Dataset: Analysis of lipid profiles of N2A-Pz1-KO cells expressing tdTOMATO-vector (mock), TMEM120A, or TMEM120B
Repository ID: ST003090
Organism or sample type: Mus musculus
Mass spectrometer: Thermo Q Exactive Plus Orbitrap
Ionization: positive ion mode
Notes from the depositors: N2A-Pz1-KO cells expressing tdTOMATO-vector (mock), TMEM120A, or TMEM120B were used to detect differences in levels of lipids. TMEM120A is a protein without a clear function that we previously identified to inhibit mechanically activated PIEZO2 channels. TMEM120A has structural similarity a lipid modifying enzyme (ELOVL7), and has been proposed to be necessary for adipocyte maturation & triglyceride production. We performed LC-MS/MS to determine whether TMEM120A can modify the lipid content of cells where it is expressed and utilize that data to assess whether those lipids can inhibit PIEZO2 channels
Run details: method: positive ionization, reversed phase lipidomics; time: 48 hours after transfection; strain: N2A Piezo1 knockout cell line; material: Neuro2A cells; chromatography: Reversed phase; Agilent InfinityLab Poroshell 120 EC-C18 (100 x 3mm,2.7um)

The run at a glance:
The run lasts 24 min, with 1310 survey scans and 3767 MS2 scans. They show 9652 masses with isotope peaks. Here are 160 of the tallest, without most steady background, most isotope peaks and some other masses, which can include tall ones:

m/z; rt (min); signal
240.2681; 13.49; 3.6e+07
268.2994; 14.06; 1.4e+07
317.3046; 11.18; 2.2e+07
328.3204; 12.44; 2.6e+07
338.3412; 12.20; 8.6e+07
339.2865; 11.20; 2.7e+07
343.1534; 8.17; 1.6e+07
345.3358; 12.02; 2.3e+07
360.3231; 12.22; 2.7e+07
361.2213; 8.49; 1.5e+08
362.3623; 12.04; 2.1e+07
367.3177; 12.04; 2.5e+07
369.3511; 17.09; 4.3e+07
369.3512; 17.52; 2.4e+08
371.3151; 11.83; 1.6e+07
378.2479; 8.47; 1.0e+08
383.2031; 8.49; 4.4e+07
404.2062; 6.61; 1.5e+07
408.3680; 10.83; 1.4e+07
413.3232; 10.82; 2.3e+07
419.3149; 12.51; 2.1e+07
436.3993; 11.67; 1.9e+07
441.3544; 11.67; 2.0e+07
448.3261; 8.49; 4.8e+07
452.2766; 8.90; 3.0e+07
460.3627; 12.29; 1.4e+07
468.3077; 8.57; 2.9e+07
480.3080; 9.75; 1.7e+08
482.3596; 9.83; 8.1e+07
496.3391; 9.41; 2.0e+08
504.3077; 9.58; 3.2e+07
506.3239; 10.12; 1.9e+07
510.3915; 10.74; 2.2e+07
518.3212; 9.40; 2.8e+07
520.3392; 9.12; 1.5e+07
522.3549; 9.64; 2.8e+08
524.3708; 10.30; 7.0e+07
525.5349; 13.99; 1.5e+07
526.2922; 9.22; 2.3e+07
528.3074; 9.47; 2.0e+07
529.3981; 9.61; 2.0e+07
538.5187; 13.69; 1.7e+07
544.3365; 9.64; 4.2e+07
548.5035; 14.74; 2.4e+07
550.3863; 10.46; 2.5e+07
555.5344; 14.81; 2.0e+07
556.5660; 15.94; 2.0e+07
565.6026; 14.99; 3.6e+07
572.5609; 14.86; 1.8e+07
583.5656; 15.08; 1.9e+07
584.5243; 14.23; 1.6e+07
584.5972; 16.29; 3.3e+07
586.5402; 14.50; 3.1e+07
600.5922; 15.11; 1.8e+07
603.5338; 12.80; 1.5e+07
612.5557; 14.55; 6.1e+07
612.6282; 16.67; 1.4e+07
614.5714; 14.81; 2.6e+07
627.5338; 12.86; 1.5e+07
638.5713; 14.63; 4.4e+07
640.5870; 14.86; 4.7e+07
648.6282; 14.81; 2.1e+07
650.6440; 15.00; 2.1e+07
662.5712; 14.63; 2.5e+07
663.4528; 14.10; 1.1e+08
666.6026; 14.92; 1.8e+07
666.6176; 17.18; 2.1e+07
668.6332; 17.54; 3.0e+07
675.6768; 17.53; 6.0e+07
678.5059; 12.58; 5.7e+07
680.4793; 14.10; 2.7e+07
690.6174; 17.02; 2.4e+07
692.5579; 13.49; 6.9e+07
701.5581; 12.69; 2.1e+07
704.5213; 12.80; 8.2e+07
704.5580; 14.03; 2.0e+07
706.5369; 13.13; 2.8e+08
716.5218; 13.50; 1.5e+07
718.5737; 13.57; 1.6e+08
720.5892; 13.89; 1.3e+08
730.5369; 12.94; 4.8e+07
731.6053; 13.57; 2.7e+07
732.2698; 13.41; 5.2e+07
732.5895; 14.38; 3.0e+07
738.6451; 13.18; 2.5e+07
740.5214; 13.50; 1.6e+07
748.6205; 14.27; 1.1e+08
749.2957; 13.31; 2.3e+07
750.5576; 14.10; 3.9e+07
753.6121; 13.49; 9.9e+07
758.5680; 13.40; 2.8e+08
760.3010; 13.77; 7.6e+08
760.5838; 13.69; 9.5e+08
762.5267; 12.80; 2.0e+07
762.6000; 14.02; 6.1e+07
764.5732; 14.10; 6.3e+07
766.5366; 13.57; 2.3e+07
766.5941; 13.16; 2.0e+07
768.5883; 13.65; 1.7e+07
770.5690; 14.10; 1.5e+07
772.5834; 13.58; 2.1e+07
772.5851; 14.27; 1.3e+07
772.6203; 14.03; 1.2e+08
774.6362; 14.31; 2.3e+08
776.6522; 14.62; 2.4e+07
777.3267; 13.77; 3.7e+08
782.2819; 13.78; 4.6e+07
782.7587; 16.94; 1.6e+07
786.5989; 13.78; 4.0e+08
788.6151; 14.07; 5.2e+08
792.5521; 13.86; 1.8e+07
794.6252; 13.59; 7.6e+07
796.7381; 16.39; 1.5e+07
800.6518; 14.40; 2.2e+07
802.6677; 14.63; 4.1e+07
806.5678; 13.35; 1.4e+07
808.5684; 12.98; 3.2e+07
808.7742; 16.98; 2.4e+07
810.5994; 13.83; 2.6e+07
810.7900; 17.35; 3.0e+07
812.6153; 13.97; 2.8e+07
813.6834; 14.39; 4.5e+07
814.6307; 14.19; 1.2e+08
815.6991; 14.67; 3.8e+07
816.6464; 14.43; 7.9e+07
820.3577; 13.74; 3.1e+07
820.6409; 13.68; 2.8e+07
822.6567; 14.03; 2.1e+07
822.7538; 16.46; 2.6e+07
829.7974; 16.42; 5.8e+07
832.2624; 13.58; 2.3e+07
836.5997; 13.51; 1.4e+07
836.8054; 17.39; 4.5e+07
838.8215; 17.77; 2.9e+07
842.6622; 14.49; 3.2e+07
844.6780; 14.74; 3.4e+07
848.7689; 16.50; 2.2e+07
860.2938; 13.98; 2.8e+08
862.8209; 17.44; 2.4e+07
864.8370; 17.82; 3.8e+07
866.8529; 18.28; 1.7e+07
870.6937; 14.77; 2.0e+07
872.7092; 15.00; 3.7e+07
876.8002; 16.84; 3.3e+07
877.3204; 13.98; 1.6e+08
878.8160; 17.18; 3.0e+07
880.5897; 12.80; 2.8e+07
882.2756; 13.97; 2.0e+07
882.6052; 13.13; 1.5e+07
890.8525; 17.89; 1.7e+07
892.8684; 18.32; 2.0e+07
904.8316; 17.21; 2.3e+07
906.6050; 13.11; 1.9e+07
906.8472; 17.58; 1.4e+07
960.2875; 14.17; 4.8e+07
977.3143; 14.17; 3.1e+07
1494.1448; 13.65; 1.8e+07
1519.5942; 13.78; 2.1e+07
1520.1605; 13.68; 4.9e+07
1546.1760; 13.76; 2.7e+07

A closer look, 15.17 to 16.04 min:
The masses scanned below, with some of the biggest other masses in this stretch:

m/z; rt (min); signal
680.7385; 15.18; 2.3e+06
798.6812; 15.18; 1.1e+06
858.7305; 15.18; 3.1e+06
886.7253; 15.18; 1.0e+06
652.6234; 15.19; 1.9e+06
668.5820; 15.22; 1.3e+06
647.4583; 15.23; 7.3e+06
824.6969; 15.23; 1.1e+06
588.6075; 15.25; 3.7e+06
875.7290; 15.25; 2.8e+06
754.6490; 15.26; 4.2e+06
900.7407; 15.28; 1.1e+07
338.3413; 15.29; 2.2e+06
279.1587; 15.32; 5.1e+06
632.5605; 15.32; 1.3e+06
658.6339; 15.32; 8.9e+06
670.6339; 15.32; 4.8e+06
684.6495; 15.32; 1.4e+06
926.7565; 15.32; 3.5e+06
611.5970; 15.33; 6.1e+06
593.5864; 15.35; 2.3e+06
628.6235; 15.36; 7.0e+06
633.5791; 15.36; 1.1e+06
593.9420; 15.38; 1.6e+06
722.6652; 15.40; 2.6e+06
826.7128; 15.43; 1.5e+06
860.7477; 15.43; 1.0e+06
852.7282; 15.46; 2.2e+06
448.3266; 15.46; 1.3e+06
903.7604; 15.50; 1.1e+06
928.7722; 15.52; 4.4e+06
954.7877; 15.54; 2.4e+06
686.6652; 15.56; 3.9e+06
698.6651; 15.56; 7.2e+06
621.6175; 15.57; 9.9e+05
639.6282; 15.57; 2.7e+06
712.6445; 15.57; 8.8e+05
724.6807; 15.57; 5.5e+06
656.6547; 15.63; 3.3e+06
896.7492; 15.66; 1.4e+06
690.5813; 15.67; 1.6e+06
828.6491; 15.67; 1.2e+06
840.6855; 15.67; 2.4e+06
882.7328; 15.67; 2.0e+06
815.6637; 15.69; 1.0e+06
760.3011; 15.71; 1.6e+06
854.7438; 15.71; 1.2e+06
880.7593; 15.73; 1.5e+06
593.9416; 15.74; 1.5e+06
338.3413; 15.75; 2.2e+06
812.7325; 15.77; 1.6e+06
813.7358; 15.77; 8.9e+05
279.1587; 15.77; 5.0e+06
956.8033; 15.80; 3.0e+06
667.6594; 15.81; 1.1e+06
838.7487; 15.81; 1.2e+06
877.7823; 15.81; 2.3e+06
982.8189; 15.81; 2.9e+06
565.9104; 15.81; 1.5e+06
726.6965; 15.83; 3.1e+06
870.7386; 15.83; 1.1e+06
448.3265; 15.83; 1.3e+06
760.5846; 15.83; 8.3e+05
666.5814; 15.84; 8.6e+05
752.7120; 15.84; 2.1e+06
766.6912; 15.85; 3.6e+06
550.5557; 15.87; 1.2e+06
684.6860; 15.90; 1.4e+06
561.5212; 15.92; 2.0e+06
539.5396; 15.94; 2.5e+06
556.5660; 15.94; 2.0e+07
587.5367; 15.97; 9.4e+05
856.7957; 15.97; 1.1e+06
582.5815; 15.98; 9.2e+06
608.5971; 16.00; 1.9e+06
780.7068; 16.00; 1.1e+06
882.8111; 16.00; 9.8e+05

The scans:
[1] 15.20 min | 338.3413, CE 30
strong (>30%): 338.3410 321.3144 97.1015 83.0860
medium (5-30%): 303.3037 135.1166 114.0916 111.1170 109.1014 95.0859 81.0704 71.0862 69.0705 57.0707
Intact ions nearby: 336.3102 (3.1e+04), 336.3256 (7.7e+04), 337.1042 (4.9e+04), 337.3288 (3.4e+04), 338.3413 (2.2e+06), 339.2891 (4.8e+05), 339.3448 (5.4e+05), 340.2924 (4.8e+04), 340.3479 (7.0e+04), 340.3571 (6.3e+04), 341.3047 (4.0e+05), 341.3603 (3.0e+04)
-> Ion formula C22H44NO+; adduct and structure open.
Assigned peaks: 57.0707 C4H9+; 69.0705 C5H9+; 71.0862 C5H11+; 81.0704 C6H9+; 83.0860 C6H11+; 95.0859 C7H11+; 97.1015 C7H13+; 109.1014 C8H13+; 111.1170 C8H15+; 114.0916 C6H12NO+; 135.1166 C10H15+; 338.3410 precursor

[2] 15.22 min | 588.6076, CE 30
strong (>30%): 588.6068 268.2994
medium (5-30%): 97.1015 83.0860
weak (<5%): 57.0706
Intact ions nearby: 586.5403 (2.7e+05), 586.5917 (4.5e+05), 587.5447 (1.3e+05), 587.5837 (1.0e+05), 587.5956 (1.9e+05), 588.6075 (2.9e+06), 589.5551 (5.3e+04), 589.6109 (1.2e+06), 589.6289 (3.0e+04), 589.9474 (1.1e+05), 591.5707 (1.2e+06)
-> Ion formula C40H78NO+; adduct and structure open.

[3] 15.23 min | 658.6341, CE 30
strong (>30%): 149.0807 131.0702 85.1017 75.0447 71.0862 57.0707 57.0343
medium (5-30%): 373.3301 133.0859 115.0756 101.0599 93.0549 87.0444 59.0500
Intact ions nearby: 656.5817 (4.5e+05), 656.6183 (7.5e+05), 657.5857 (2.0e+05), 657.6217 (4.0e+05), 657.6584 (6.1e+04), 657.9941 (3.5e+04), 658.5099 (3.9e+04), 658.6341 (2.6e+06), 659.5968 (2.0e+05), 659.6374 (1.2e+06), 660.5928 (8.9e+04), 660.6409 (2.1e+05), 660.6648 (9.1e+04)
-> By mass alone: 133.0859 C6H13O3+, 131.0702 C6H11O3+, 115.0756 C6H11O2+, 101.0599 C5H9O2+, 93.0549 C3H9O3+, 87.0444 C4H7O2+, 85.1017 C6H13+, 75.0447 C3H7O2+, 71.0862 C5H11+. Formula: undetermined. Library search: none.

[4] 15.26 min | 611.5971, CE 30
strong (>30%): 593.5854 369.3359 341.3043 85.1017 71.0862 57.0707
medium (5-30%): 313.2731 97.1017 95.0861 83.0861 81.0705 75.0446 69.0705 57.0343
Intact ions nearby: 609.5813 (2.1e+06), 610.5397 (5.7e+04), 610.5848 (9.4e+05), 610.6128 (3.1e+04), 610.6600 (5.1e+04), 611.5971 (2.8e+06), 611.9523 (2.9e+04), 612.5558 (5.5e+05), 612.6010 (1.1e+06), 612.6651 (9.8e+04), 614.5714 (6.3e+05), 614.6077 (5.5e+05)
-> Ion formula C39H79O4+; adduct and structure open.
Assigned peaks: 57.0343 C3H5O+; 57.0707 C4H9+; 69.0705 C5H9+; 71.0862 C5H11+; 75.0446 C3H7O2+; 81.0705 C6H9+; 83.0861 C6H11+; 85.1017 C6H13+; 95.0861 C7H11+; 97.1017 C7H13+

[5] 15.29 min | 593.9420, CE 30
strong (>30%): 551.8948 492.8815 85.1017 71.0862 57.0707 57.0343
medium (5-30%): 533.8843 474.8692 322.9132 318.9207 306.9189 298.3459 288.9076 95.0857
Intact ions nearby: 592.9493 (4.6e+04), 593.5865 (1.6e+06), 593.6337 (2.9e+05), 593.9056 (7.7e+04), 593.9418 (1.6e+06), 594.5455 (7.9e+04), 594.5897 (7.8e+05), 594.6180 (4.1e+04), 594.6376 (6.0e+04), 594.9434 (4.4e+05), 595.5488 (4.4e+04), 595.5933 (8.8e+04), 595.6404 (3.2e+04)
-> Likely inorganic or metal-containing ion. The spectrum may be mixed.

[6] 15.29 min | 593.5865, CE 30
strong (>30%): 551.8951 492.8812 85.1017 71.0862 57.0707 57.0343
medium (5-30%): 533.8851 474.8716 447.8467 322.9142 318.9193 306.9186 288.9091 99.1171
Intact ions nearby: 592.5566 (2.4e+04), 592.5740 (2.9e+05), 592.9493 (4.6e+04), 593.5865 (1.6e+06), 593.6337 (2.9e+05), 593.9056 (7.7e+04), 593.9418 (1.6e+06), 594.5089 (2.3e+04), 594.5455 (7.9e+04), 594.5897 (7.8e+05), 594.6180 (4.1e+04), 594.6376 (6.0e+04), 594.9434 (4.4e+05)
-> Comes out with scan 4, and together they fit one molecule, C39H78O4, as [M+H]+ there and [M+H-H2O]+ here. So this ion is probably C39H77O3+.
Assigned peaks: 57.0343 C3H5O+; 57.0707 C4H9+; 71.0862 C5H11+; 85.1017 C6H13+; 99.1171 C7H15+

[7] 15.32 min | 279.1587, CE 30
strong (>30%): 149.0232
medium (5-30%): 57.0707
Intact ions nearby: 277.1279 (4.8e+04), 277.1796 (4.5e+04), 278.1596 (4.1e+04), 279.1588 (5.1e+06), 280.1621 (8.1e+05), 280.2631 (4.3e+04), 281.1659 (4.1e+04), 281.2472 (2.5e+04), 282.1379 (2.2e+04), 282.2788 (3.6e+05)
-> C16H23O4+; most likely C16H22O4 as [M+H]+. No structure assigned.
Assigned peaks: 57.0707 C4H9+; 149.0232 C8H5O3+

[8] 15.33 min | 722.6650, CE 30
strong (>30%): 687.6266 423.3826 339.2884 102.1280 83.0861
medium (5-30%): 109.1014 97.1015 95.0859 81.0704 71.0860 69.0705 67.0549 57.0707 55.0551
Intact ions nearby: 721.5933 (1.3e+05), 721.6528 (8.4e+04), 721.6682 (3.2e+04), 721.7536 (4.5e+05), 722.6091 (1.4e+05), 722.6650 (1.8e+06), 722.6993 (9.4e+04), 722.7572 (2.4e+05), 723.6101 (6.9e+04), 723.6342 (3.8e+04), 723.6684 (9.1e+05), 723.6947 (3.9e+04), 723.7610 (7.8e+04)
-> Ion formula C45H88NO5+; adduct and structure open.

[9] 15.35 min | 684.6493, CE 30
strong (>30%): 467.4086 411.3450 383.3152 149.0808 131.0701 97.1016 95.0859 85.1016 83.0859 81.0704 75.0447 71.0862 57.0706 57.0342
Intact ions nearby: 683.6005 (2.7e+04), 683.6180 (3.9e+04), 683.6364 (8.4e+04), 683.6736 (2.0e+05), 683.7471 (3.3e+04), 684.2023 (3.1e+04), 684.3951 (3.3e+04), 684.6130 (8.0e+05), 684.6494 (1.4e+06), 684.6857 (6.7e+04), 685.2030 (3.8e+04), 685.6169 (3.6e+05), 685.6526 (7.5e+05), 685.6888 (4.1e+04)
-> Tentative composition C42H86NO5+.
Assigned peaks: 57.0342 C3H5O+; 57.0706 C4H9+; 71.0862 C5H11+; 75.0447 C3H7O2+; 81.0704 C6H9+; 83.0859 C6H11+; 85.1016 C6H13+; 95.0859 C7H11+; 97.1016 C7H13+; 131.0701 C6H11O3+; 149.0808 C6H13O4+

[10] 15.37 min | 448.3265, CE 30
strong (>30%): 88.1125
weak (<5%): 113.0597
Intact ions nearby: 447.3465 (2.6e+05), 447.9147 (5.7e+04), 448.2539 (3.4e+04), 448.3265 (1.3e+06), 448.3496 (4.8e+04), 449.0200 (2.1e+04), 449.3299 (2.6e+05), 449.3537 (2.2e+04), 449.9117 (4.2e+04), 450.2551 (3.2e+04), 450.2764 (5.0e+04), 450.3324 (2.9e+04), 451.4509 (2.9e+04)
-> By mass alone: 88.1125 C5H14N+. Tentative formulas, best first: C23H46NO7+ 0.81. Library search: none.

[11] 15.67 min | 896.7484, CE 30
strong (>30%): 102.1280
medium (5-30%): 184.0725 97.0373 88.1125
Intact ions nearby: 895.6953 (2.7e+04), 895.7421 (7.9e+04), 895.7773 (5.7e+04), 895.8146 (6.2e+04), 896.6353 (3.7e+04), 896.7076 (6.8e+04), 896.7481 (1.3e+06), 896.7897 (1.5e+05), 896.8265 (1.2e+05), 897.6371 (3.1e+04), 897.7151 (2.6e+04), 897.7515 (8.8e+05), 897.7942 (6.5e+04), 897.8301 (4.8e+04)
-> By mass alone: 102.1280 C6H16N+, 88.1125 C5H14N+. Formula: undetermined. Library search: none.

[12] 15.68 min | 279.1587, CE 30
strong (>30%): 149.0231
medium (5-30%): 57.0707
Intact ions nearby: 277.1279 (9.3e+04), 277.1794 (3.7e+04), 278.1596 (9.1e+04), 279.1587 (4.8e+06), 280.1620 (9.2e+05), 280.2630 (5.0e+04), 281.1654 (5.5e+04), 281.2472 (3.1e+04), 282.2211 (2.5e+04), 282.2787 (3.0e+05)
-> C16H23O4+; most likely C16H22O4 as [M+H]+. No structure assigned.
Assigned peaks: 57.0707 C4H9+; 149.0231 C8H5O3+

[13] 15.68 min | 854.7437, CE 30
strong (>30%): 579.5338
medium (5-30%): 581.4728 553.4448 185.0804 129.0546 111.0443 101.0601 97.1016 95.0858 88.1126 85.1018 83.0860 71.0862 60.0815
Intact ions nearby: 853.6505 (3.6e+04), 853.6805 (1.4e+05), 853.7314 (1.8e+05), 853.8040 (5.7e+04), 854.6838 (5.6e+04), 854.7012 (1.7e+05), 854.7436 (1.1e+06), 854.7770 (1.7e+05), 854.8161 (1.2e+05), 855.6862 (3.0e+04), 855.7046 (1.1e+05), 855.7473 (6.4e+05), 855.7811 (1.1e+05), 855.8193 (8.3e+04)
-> Ion formula C51H100NO8+; adduct and structure open. Class: Glycerolipids.
Assigned peaks: 71.0862 C5H11+; 83.0860 C6H11+; 85.1018 C6H13+; 95.0858 C7H11+; 97.1016 C7H13+; 101.0601 C5H9O2+; 111.0443 C6H7O2+; 129.0546 C6H9O3+; 185.0804 C9H13O4+

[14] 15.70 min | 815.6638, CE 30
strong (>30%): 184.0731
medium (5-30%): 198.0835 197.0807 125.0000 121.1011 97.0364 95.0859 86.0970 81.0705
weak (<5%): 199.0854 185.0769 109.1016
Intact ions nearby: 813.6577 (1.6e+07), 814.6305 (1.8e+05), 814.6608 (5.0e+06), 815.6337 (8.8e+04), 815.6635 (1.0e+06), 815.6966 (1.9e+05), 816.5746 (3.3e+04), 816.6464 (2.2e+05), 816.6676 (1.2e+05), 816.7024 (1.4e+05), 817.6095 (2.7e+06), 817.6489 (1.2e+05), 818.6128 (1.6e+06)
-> By mass alone: 121.1011 C9H13+, 95.0859 C7H11+, 86.0970 C5H12N+, 81.0705 C6H9+. Formula: undetermined. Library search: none.

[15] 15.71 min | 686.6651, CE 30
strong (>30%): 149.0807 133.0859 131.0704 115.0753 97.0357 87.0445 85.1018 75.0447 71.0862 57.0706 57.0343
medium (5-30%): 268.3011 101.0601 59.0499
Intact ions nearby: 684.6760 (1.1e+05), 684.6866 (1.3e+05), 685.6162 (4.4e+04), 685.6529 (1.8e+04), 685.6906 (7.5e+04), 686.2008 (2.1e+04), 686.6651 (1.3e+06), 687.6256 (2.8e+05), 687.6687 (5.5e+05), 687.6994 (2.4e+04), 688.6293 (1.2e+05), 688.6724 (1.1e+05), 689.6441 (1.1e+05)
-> By mass alone: 133.0859 C6H13O3+, 131.0704 C6H11O3+, 115.0753 C6H11O2+, 101.0601 C5H9O2+, 87.0445 C4H7O2+, 85.1018 C6H13+, 75.0447 C3H7O2+, 71.0862 C5H11+. Formula: undetermined. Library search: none.

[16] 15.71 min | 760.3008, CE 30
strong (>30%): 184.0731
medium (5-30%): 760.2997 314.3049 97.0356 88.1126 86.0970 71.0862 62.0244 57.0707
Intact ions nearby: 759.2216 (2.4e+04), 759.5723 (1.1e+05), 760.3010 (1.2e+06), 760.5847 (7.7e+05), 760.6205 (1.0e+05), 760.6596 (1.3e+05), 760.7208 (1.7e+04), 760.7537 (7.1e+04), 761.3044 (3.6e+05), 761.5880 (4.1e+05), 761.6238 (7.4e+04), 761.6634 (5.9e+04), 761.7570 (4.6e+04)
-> By mass alone: 88.1126 C5H14N+, 86.0970 C5H12N+. Formula: undetermined. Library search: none.

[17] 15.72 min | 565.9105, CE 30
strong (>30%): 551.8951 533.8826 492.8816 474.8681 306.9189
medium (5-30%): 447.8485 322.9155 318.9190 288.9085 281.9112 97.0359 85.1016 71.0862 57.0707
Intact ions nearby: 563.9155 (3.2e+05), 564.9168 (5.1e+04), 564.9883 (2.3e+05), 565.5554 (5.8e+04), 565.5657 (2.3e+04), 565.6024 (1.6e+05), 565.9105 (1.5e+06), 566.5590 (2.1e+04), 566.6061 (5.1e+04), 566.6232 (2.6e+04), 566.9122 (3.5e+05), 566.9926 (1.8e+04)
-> Likely inorganic or metal-containing ion.

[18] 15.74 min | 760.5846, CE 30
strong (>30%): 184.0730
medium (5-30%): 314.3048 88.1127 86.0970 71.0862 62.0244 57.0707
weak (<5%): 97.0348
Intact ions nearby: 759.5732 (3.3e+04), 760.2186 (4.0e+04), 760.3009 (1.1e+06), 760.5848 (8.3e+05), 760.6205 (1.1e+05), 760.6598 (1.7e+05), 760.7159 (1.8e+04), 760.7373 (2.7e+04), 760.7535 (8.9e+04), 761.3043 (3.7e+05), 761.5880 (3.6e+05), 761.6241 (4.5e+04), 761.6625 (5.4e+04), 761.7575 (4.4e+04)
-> Probably PC 34:1, C42H82NO8P, as [M+H]+. The spectrum may be mixed.
Assigned peaks: 57.0707 C4H9+; 62.0244 CH4NO2+; 71.0862 C5H11+; 86.0970 C5H12N+; 88.1127 C5H14N+; 184.0730 C5H15NO4P+

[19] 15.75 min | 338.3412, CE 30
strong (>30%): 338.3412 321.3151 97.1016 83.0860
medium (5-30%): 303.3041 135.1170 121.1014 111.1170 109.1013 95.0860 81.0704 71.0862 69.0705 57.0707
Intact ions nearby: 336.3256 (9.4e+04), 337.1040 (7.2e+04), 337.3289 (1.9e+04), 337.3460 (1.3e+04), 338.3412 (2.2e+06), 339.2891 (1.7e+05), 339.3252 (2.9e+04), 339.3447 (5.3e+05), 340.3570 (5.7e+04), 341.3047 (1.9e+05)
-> C22H44NO+; most likely C22H43NO as [M+H]+. No structure assigned.
Assigned peaks: 57.0707 C4H9+; 69.0705 C5H9+; 71.0862 C5H11+; 81.0704 C6H9+; 83.0860 C6H11+; 95.0860 C7H11+; 97.1016 C7H13+; 109.1013 C8H13+; 111.1170 C8H15+; 121.1014 C9H13+; 135.1170 C10H15+; 321.3151 C22H41O+ (loss of NH3); 338.3412 precursor

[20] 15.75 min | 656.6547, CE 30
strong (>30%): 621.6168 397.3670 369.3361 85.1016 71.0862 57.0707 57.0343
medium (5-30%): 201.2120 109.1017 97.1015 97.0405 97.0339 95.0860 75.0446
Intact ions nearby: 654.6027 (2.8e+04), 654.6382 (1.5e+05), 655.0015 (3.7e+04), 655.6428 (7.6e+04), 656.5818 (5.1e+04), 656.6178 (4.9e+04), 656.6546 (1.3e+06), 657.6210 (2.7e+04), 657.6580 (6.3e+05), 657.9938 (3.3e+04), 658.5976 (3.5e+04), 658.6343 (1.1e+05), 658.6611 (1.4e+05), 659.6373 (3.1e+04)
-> Ion formula C41H86NO4+; adduct and structure open.

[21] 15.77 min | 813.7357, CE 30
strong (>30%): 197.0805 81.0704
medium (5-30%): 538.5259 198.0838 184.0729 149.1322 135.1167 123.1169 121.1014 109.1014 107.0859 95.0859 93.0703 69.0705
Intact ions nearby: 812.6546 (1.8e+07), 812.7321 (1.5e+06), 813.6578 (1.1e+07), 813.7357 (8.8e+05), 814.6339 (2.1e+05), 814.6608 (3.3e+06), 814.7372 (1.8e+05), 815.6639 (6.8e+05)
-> By mass alone: 123.1169 C9H15+, 121.1014 C9H13+, 109.1014 C8H13+, 107.0859 C8H11+, 95.0859 C7H11+, 93.0703 C7H9+, 81.0704 C6H9+, 69.0705 C5H9+. Formula: undetermined. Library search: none. The spectrum may be mixed.

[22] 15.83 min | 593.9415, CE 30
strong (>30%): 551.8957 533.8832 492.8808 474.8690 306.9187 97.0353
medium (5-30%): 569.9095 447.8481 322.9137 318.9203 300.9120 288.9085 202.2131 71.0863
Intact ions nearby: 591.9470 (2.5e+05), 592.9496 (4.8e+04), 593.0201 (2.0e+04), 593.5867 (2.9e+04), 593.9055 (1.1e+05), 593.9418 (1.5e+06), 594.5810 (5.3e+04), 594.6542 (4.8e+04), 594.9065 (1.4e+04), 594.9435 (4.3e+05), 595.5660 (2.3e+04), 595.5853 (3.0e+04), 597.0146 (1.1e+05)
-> Likely inorganic or metal-containing ion.

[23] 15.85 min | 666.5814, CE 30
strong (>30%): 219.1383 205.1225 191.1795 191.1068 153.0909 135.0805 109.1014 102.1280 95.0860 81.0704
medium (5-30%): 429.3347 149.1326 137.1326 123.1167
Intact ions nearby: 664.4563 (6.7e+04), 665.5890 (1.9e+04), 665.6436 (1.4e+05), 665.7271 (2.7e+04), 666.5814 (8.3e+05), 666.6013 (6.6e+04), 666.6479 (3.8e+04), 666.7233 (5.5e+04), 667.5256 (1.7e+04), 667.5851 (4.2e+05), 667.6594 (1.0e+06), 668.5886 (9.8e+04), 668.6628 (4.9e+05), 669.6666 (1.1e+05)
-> Tentative composition C44H76NO3+.
Assigned peaks: 81.0704 C6H9+; 95.0860 C7H11+; 109.1014 C8H13+; 123.1167 C9H15+; 135.0805 C9H11O+; 137.1326 C10H17+; 149.1326 C11H17+; 153.0909 C9H13O2+; 191.1068 C12H15O2+; 191.1795 C14H23+; 205.1225 C13H17O2+; 219.1383 C14H19O2+

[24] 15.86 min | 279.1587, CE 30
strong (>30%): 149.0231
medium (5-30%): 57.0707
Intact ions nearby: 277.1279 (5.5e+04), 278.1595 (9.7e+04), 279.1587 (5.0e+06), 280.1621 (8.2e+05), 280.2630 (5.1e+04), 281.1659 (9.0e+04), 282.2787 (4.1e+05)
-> C16H23O4+; most likely C16H22O4 as [M+H]+. No structure assigned.
Assigned peaks: 57.0707 C4H9+; 149.0231 C8H5O3+

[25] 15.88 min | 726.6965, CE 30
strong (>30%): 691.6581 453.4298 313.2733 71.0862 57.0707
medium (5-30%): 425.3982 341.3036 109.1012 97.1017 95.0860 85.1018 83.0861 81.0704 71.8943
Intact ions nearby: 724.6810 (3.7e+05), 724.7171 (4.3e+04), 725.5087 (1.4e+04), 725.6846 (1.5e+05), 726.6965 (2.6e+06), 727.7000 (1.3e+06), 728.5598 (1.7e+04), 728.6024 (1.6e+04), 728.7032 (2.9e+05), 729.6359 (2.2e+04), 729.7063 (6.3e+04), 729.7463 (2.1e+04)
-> DG 16:0_26:0, C45H88O5, [M+NH4]+; diacylglycerol by its class-specific fragments.
Assigned peaks: 57.0707 C4H9+; 71.0862 C5H11+; 81.0704 C6H9+; 83.0861 C6H11+; 85.1018 C6H13+; 95.0860 C7H11+; 97.1017 C7H13+; 109.1012 C8H13+

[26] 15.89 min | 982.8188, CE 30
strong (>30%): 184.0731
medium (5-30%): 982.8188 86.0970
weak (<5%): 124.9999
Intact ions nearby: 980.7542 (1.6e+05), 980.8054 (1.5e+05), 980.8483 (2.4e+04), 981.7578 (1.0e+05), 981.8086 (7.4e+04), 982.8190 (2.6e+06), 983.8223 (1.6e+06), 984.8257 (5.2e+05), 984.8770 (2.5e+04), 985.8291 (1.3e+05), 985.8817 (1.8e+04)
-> Lipid PC 50:2 (C58H112NO8P, [M+H]+); chains and positions are not fixed.
Assigned peaks: 86.0970 C5H12N+; 124.9999 C2H6O4P+; 184.0731 C5H15NO4P+; 982.8188 precursor

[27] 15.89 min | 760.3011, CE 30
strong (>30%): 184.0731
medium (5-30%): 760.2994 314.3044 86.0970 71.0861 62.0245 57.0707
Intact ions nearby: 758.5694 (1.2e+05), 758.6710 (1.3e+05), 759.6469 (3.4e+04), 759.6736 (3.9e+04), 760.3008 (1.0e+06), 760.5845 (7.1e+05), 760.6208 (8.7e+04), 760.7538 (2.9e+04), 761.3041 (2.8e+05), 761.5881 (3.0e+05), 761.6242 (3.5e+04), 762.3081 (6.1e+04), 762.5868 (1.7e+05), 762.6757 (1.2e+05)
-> By mass alone: 86.0970 C5H12N+, 71.0861 C5H11+. Formula: undetermined. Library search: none.

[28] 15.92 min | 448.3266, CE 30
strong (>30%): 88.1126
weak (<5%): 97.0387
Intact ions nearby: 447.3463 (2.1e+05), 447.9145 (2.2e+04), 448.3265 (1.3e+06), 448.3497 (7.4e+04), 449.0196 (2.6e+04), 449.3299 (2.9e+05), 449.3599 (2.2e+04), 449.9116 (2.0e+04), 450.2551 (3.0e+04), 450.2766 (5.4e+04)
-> By mass alone: 88.1126 C5H14N+. Tentative formulas, best first: C23H46NO7+ 0.77. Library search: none.

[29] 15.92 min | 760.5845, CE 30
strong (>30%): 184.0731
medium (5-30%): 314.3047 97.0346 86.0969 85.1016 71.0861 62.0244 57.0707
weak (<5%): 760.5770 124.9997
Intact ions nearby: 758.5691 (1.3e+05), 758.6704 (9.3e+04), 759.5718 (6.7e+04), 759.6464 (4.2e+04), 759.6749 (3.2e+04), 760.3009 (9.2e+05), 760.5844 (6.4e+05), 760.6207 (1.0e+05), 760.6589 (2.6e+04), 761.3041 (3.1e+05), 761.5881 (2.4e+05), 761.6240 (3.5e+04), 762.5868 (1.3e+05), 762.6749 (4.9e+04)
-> C42H83NO8P+; most likely C42H82NO8P as [M+H]+. No structure assigned. The spectrum may be mixed.
Assigned peaks: 57.0707 C4H9+; 62.0244 CH4NO2+; 71.0861 C5H11+; 85.1016 C6H13+; 86.0969 C5H12N+; 124.9997 C2H6O4P+; 184.0731 C5H15NO4P+

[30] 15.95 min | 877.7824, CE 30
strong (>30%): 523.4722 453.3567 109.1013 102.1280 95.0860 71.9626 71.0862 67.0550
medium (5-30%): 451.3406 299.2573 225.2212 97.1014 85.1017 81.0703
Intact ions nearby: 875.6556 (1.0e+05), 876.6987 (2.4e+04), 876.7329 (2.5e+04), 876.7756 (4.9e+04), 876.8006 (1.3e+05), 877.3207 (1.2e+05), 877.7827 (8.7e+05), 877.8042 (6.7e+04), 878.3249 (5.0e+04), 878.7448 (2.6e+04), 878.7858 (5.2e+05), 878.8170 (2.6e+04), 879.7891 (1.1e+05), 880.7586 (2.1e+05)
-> By mass alone: 109.1013 C8H13+, 102.1280 C6H16N+, 97.1014 C7H13+, 95.0860 C7H11+, 85.1017 C6H13+, 81.0703 C6H9+. Formula: undetermined. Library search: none.

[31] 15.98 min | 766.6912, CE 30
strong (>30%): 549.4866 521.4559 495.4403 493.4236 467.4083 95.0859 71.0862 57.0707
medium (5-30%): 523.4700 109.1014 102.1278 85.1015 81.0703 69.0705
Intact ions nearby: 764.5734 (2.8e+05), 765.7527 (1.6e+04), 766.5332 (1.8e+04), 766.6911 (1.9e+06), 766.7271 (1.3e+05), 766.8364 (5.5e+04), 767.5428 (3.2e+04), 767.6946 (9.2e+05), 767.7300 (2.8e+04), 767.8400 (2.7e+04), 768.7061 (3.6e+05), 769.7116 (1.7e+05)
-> Ion formula C47H92NO6+; adduct and structure open.

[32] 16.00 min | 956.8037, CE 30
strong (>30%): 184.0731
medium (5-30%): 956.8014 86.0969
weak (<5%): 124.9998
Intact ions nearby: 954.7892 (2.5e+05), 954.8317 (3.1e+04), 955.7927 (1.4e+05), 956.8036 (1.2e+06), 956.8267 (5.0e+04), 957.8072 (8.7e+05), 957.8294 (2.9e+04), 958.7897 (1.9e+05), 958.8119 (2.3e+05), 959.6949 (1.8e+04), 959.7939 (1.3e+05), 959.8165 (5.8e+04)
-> Tentatively the lipid PC 48:1 (C56H110NO8P, [M+H]+).
Assigned peaks: 86.0969 C5H12N+; 124.9998 C2H6O4P+; 184.0731 C5H15NO4P+; 956.8014 precursor

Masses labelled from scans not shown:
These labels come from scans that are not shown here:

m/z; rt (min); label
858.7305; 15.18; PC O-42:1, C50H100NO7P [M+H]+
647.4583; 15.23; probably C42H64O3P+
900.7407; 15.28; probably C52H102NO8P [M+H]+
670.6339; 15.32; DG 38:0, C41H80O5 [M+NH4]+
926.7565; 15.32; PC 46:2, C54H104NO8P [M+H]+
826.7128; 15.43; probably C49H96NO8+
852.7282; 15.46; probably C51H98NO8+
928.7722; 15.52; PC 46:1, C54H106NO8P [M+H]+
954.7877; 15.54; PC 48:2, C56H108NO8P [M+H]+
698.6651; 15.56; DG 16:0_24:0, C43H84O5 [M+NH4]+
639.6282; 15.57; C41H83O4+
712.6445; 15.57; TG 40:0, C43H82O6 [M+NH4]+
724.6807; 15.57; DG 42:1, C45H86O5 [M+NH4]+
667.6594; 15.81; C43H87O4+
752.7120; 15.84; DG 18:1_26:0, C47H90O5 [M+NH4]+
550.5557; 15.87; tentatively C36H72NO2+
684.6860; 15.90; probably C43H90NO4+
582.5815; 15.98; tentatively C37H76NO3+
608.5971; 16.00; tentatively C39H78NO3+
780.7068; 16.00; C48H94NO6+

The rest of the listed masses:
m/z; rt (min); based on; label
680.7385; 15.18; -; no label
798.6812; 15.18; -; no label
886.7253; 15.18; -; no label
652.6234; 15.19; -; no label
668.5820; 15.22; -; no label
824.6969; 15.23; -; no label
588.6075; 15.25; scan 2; probably C40H78NO+
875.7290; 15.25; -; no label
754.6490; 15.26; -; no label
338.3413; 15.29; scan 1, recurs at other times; C22H44NO+ (perhaps background, or a peak's tail)
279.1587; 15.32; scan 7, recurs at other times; probably C16H22O4 [M+H]+ (perhaps background, or a peak's tail)
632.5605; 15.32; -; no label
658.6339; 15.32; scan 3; no label
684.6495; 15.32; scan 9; tentatively C42H86NO5+
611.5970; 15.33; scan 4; C39H79O4+, which with 633.5791, 628.6235 and 593.5864 fits [M+H]+ of C39H78O4
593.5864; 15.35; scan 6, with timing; probably [M+H-H2O]+ of the molecule that gives 611.5970 (C39H78O4)
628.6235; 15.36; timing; probably [M+NH4]+ of the molecule that gives 611.5970 (C39H78O4)
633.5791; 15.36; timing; probably [M+Na]+ of the molecule that gives 611.5970 (C39H78O4)
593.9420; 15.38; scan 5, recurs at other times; probably an inorganic or metal-containing ion (perhaps background, or a peak's tail)
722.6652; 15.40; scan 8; probably C45H88NO5+
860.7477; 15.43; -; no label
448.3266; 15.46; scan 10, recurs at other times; no label (perhaps background, or a peak's tail)
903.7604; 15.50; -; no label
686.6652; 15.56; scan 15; no label
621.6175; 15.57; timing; probably [M+H-H2O]+ of the molecule that gives 639.6282 (C41H82O4)
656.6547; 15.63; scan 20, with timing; probably [M+NH4]+ of the molecule that gives 639.6282 (C41H82O4)
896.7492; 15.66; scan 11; no label
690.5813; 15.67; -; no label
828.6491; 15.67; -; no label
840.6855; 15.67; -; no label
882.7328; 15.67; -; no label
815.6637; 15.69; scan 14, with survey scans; probably an isotope peak of 812.6545
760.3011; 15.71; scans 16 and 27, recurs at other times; no label (perhaps background, or a peak's tail)
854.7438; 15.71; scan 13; C51H100NO8+
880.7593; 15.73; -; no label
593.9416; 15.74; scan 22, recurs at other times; probably an inorganic or metal-containing ion (perhaps background, or a peak's tail)
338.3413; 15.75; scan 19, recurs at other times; probably C22H43NO [M+H]+ (perhaps background, or a peak's tail)
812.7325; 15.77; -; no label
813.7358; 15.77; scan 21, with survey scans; probably an isotope peak of 812.7325
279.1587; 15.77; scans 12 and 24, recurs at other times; probably C16H22O4 [M+H]+ (perhaps background, or a peak's tail)
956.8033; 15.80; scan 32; tentatively PC 48:1, C56H110NO8P [M+H]+
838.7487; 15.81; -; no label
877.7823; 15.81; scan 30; no label
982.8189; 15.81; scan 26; PC 50:2, C58H112NO8P [M+H]+
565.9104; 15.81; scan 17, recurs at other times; probably an inorganic or metal-containing ion (perhaps background, or a peak's tail)
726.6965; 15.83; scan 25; DG 16:0_26:0, C45H88O5 [M+NH4]+
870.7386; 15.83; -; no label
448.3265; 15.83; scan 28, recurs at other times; no label (perhaps background, or a peak's tail)
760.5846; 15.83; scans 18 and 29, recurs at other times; likely PC 34:1, C42H82NO8P [M+H]+ (the spectrum may be mixed) (perhaps background, or a peak's tail)
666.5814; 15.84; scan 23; tentatively C44H76NO3+
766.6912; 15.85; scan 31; probably C47H92NO6+
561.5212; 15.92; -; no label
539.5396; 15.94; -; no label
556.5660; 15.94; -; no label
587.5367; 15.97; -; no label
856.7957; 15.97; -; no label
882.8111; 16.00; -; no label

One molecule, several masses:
- At 15.33 min, 4 masses probably come from one molecule, C39H78O4: 611.5970 [M+H]+, 633.5791 [M+Na]+, 628.6235 [M+NH4]+ and 593.5864 [M+H-H2O]+.
- At 15.57 min, 3 masses probably come from one molecule, C41H82O4: 639.6282 [M+H]+, 656.6547 [M+NH4]+ and 621.6175 [M+H-H2O]+.